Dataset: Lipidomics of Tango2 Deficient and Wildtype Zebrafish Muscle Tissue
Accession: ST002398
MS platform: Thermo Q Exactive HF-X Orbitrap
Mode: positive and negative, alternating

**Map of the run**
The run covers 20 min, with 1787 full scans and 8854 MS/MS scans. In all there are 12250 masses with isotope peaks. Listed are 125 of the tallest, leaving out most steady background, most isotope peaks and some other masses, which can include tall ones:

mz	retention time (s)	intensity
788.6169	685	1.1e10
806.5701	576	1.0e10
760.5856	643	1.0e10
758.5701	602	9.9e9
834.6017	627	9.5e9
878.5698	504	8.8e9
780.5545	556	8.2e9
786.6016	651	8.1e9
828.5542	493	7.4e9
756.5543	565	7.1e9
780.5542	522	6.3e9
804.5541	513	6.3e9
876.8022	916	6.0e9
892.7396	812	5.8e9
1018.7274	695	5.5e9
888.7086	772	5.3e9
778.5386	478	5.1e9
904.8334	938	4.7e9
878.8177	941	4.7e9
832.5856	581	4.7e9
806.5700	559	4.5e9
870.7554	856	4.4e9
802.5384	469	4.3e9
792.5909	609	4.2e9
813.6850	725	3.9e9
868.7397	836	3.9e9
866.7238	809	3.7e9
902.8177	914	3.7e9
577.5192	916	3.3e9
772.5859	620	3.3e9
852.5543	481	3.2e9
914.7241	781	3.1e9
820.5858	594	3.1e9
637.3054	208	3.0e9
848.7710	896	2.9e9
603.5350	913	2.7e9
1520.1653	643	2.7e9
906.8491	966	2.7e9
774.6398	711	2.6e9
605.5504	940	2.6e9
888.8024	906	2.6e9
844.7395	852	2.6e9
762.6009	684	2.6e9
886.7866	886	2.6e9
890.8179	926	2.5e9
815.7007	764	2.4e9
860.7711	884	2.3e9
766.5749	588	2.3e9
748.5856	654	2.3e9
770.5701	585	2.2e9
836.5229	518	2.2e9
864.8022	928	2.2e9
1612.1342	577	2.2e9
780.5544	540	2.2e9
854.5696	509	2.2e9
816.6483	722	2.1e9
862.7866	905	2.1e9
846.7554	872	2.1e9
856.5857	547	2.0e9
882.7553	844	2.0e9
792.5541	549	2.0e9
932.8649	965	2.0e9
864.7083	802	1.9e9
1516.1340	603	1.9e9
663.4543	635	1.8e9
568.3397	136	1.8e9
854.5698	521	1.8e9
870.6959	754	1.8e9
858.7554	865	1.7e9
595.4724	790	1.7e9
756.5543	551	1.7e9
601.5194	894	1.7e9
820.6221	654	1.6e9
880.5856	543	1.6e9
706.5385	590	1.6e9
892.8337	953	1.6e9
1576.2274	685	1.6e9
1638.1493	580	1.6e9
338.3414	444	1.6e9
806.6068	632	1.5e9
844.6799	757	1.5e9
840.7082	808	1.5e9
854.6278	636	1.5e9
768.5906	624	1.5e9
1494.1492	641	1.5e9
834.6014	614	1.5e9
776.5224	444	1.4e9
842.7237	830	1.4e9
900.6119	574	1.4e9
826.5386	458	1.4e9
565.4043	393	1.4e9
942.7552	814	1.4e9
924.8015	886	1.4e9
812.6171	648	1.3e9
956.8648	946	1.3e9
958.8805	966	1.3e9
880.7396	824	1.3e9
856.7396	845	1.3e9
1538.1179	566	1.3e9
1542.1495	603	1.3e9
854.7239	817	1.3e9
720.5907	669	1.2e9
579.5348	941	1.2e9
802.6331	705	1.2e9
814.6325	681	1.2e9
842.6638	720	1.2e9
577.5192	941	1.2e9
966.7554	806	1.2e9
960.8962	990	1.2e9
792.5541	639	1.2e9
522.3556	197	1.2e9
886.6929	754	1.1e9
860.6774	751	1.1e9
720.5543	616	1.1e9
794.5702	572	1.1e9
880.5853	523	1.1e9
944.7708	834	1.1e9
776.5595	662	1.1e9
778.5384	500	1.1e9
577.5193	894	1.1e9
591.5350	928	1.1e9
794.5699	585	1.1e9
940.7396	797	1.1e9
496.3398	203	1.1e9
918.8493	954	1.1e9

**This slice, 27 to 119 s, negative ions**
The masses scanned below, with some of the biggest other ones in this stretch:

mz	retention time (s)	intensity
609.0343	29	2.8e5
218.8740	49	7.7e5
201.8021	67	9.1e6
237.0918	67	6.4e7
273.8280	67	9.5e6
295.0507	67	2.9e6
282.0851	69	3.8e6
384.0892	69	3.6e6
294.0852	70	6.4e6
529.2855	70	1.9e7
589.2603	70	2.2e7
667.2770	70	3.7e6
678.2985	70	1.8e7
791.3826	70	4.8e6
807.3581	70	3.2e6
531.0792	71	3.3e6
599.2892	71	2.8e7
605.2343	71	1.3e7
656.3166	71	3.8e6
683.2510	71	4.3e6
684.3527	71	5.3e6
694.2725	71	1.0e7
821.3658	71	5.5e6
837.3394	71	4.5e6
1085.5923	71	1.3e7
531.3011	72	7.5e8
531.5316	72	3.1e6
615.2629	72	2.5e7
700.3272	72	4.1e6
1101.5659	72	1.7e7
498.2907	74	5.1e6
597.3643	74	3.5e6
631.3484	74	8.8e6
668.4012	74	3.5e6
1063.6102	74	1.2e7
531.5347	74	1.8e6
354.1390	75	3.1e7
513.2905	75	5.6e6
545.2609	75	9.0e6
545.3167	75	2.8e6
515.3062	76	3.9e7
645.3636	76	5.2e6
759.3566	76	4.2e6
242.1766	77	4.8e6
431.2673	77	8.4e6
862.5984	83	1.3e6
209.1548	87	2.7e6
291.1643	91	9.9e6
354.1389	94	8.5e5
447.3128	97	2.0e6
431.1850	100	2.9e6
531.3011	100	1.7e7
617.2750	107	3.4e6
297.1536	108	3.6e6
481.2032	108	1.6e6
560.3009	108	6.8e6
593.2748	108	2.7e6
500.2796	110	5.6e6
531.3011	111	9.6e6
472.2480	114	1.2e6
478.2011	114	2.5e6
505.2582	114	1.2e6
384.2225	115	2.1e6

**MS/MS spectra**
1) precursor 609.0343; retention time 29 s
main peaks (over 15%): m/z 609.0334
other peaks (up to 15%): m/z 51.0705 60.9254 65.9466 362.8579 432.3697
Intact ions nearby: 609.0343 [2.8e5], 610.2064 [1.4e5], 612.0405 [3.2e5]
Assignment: Reads as inorganic or metal-containing ion. (p = 0.65)

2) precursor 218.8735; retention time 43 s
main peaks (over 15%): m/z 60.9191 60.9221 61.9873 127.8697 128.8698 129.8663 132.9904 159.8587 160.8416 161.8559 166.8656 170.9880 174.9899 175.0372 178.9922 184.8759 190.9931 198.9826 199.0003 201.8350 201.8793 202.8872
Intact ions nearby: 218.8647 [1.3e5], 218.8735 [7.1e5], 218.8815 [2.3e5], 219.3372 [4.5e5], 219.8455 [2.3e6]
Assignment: Reads as inorganic or metal-containing ion. (p = 0.80) The spectrum may be mixed.

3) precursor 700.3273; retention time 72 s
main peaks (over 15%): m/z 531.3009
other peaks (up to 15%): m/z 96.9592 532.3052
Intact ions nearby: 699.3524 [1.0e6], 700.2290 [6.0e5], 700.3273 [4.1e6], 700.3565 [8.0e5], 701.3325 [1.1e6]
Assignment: Formula candidates: C44H46NO7- 0.11. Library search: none.

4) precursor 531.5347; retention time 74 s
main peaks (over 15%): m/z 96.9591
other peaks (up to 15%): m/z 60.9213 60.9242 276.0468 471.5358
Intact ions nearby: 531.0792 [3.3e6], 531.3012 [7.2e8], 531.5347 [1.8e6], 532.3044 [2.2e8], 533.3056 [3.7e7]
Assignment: Reads as inorganic or metal-containing ion. (p = 0.65) The spectrum may be mixed.

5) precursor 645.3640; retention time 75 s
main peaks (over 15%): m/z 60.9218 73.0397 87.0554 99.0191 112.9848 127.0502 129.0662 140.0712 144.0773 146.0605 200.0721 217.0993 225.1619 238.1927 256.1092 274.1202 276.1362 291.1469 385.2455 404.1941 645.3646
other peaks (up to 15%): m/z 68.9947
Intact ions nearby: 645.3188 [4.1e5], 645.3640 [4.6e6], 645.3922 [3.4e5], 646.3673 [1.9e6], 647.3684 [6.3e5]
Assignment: Formula: undetermined. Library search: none.

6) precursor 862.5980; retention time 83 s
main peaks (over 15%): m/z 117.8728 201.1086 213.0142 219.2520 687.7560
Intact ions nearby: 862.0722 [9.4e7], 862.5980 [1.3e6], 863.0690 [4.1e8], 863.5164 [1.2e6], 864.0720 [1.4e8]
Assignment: Ion formula probably C49H85NO9P-. The spectrum may be mixed.

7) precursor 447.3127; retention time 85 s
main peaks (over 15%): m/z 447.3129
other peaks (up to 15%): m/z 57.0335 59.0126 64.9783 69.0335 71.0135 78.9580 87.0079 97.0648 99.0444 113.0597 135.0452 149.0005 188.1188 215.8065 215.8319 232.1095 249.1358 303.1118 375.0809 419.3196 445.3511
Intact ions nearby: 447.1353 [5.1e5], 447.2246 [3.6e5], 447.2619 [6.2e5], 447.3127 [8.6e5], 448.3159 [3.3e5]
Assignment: Ion formula probably C27H43O5-. Another ion of the same compound would help confirm this. The spectrum may be mixed.

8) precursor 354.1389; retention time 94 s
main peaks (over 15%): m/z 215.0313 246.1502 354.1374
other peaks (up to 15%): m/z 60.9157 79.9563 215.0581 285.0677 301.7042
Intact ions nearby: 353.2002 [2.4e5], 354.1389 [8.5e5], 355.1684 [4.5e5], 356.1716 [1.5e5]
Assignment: Formula candidates: C17H24NO5S- 0.09; C19H21N3O2P- 0.09. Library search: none.

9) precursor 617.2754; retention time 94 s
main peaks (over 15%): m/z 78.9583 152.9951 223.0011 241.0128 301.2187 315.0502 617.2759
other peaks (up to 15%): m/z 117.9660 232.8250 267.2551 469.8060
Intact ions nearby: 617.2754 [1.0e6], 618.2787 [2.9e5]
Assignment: Lipid: LPI 20:5 (C29H47O12P, [M-H]-).
Peaks: m/z 617.2759 precursor | m/z 315.0502 C9H16O10P- | m/z 301.2187 C20H29O2- | m/z 241.0128 C6H10O8P-

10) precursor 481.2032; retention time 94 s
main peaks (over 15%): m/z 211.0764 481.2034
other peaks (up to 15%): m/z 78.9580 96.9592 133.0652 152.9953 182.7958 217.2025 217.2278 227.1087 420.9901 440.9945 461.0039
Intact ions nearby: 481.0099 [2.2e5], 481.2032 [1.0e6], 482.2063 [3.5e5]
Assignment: Tentatively bis[4-[2-(4-hydroxyphenyl)propan-2-yl]phenyl] carbonate, CC(C)(c1ccc(O)cc1)c1ccc(OC(=O)Oc2ccc(C(C)(C)c3ccc(O)cc3)cc2)cc1 (C31H30O5, [M-H]-).

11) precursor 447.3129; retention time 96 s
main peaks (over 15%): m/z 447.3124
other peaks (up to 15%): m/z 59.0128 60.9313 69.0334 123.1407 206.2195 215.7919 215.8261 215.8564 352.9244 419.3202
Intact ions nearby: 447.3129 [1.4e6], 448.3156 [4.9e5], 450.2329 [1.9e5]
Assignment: Ion formula probably C27H43O5-. A better scan would help confirm this.

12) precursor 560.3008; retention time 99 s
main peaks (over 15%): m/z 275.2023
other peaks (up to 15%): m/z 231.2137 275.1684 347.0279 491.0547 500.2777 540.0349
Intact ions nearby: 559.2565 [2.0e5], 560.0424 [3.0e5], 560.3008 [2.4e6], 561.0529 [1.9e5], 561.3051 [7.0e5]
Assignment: [M+HCOO]- of LPC 18:4, C26H46NO7P (rule-based lipid annotation).
Peaks: m/z 275.2023 C18H27O2- | m/z 231.2137 C17H27-

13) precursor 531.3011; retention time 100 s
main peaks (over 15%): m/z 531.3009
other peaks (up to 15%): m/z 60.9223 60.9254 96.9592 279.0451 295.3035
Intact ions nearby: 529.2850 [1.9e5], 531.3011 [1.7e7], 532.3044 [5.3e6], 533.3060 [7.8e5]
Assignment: Ion formula probably C27H47O8S-.

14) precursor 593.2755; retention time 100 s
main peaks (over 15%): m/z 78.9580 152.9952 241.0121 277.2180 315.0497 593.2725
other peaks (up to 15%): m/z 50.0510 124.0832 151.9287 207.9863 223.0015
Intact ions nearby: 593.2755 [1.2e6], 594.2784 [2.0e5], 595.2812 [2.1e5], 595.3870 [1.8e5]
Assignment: LPI 18:3, C27H47O12P, [M-H]-; lysophosphatidylinositol by its class-specific fragments.
Peaks: m/z 593.2725 precursor | m/z 315.0497 C9H16O10P- | m/z 277.2180 C18H29O2- | m/z 241.0121 C6H10O8P- | m/z 223.0015 C6H8O7P-

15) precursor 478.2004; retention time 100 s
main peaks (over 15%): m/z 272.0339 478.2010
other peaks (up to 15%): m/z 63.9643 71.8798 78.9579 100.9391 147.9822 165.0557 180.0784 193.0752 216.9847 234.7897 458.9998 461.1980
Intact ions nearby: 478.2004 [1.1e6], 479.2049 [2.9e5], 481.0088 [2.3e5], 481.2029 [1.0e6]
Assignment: Ion formula probably C24H33NO7P-. (p = 0.50).
Peaks: m/z 478.2010 precursor | m/z 272.0339 C10H11NO6P- | m/z 193.0752 C10H11NO3-• | m/z 165.0557 C9H9O3-

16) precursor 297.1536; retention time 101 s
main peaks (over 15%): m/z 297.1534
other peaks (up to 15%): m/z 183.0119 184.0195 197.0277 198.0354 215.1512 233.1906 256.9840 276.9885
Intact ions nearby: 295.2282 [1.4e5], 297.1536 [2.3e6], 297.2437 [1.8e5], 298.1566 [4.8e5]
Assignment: Ion formula C16H25O3S-; adduct and structure open. A better scan would help confirm this.

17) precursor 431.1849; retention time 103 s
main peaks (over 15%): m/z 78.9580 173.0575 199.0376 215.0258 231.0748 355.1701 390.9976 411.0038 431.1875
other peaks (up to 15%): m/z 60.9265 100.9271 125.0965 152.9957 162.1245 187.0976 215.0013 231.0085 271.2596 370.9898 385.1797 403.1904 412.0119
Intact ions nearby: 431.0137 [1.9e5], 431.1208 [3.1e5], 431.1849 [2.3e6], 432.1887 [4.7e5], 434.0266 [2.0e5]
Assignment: Mass differences fit CO to 403.1904. Fragments with one fitting formula: 173.0575 C6H9N2O4-. Formula: undetermined. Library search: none.

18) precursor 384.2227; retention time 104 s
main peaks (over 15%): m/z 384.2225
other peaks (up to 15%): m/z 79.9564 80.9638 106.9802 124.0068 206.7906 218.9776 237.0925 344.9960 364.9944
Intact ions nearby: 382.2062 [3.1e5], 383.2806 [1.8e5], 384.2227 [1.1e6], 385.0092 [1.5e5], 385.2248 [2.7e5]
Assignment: Ion formula probably C20H34NO4S-.

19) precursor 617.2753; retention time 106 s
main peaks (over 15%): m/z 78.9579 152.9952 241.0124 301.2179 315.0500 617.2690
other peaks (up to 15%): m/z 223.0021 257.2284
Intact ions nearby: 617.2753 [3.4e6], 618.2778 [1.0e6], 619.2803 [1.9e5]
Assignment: Fragments are those of a lysophosphatidylinositol. Mass fits LPI 20:5, C29H47O12P, as [M-H]-. The chain is known only by its carbons and double bonds.
Peaks: m/z 617.2690 precursor | m/z 315.0500 C9H16O10P- | m/z 301.2179 C20H29O2- | m/z 257.2284 C19H29- | m/z 241.0124 C6H10O8P- | m/z 223.0021 C6H8O7P-

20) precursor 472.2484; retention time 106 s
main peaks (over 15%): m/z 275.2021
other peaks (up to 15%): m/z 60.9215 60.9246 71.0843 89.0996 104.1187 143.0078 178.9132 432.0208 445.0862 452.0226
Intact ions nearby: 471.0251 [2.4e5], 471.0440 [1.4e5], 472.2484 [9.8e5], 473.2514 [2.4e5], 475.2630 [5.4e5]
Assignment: A weak lead: LPE 18:4, C23H40NO7P, [M-H]-. A better scan would help confirm this. (p = 0.65).
Peaks: m/z 275.2021 C18H27O2-

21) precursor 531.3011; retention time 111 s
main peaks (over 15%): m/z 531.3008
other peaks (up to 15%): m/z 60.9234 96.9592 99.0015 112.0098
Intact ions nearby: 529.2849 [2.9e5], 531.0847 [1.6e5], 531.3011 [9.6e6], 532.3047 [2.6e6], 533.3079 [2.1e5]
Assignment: Ion formula probably C27H47O8S-.

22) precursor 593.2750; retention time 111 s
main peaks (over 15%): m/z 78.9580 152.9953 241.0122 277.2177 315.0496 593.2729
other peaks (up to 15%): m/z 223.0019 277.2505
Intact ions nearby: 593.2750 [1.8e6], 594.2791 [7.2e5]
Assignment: [M-H]- of LPI 18:3, C27H47O12P (rule-based lipid annotation).
Peaks: m/z 593.2729 precursor | m/z 315.0496 C9H16O10P- | m/z 277.2177 C18H29O2- | m/z 241.0122 C6H10O8P- | m/z 223.0019 C6H8O7P-

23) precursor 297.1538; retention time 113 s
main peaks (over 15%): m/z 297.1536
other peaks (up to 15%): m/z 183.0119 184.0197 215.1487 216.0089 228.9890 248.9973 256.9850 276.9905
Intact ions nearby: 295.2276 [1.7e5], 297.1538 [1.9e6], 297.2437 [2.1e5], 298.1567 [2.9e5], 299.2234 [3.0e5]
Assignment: Ion formula C16H25O3S-; adduct and structure open. A better scan would help confirm this.

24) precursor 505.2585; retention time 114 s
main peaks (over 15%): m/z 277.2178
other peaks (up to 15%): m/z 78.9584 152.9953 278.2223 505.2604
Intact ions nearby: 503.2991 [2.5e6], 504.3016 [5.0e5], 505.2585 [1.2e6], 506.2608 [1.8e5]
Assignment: [M-H]- of LPG 18:3, C24H43O9P. (p = 0.95).
Peaks: m/z 505.2604 precursor | m/z 277.2178 C18H29O2-

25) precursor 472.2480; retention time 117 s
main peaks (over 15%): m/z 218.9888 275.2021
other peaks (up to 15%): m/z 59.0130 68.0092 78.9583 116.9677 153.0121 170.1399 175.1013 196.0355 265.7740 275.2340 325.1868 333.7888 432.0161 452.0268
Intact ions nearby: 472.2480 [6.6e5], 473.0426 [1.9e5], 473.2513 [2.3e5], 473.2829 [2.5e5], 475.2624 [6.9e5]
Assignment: Likely the lipid LPE 18:4 (C23H40NO7P, [M-H]-). (p = 0.71).
Peaks: m/z 275.2021 C18H27O2-

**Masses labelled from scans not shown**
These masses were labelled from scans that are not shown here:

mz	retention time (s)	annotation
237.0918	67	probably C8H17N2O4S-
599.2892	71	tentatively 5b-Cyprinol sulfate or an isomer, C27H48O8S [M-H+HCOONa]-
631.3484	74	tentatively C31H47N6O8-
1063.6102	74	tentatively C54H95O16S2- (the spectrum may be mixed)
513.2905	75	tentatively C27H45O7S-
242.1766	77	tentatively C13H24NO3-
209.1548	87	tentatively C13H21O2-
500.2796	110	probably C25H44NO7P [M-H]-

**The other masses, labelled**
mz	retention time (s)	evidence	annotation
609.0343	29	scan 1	probably an inorganic or metal-containing ion
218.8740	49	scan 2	probably an inorganic or metal-containing ion
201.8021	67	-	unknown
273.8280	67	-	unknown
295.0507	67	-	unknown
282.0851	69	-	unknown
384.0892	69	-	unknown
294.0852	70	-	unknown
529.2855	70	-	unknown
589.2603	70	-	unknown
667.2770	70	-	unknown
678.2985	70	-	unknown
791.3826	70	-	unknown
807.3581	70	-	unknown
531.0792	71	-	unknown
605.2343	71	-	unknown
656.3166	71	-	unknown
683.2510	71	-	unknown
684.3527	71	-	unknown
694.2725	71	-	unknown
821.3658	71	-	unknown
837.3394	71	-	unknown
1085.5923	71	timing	probably [2M+Na-2H]- of the molecule that gives 599.2892 (tentatively 5b-Cyprinol sulfate or an isomer)
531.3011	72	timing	probably [M-H]- of the molecule that gives 599.2892 (tentatively 5b-Cyprinol sulfate or an isomer)
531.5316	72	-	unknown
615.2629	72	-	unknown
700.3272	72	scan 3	unknown
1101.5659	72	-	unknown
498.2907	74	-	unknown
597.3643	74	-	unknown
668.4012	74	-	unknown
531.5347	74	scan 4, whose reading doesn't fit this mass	unknown
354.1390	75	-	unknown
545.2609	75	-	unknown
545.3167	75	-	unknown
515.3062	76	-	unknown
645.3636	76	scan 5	unknown
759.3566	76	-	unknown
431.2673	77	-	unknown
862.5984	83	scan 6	tentatively C49H85NO9P- (the spectrum may be mixed)
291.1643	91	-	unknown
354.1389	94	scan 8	unknown
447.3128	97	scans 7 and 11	tentatively C27H43O5- (the spectrum may be mixed)
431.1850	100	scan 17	unknown
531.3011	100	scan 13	tentatively C27H47O8S-
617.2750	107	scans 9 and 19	LPI 20:5, C29H47O12P [M-H]-
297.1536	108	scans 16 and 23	probably C16H25O3S-
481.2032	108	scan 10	tentatively bis[4-[2-(4-hydroxyphenyl)propan-2-yl]phenyl] carbonate, C31H30O5 [M-H]-, usually a lab contaminant
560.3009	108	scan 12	LPC 18:4, C26H46NO7P [M+HCOO]-
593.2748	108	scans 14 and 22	LPI 18:3, C27H47O12P [M-H]-
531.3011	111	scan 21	tentatively C27H47O8S-
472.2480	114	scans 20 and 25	likely LPE 18:4, C23H40NO7P [M-H]-
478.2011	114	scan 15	tentatively C24H33NO7P-
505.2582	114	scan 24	LPG 18:3, C24H43O9P [M-H]-
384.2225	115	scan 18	tentatively C20H34NO4S-

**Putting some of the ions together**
- At 71 s, 3 masses probably come from one molecule, tentatively 5b-Cyprinol sulfate or an isomer (C27H48O8S): 599.2892 [M-H+HCOONa]-, 531.3011 [M-H]- and 1085.5923 [2M+Na-2H]-.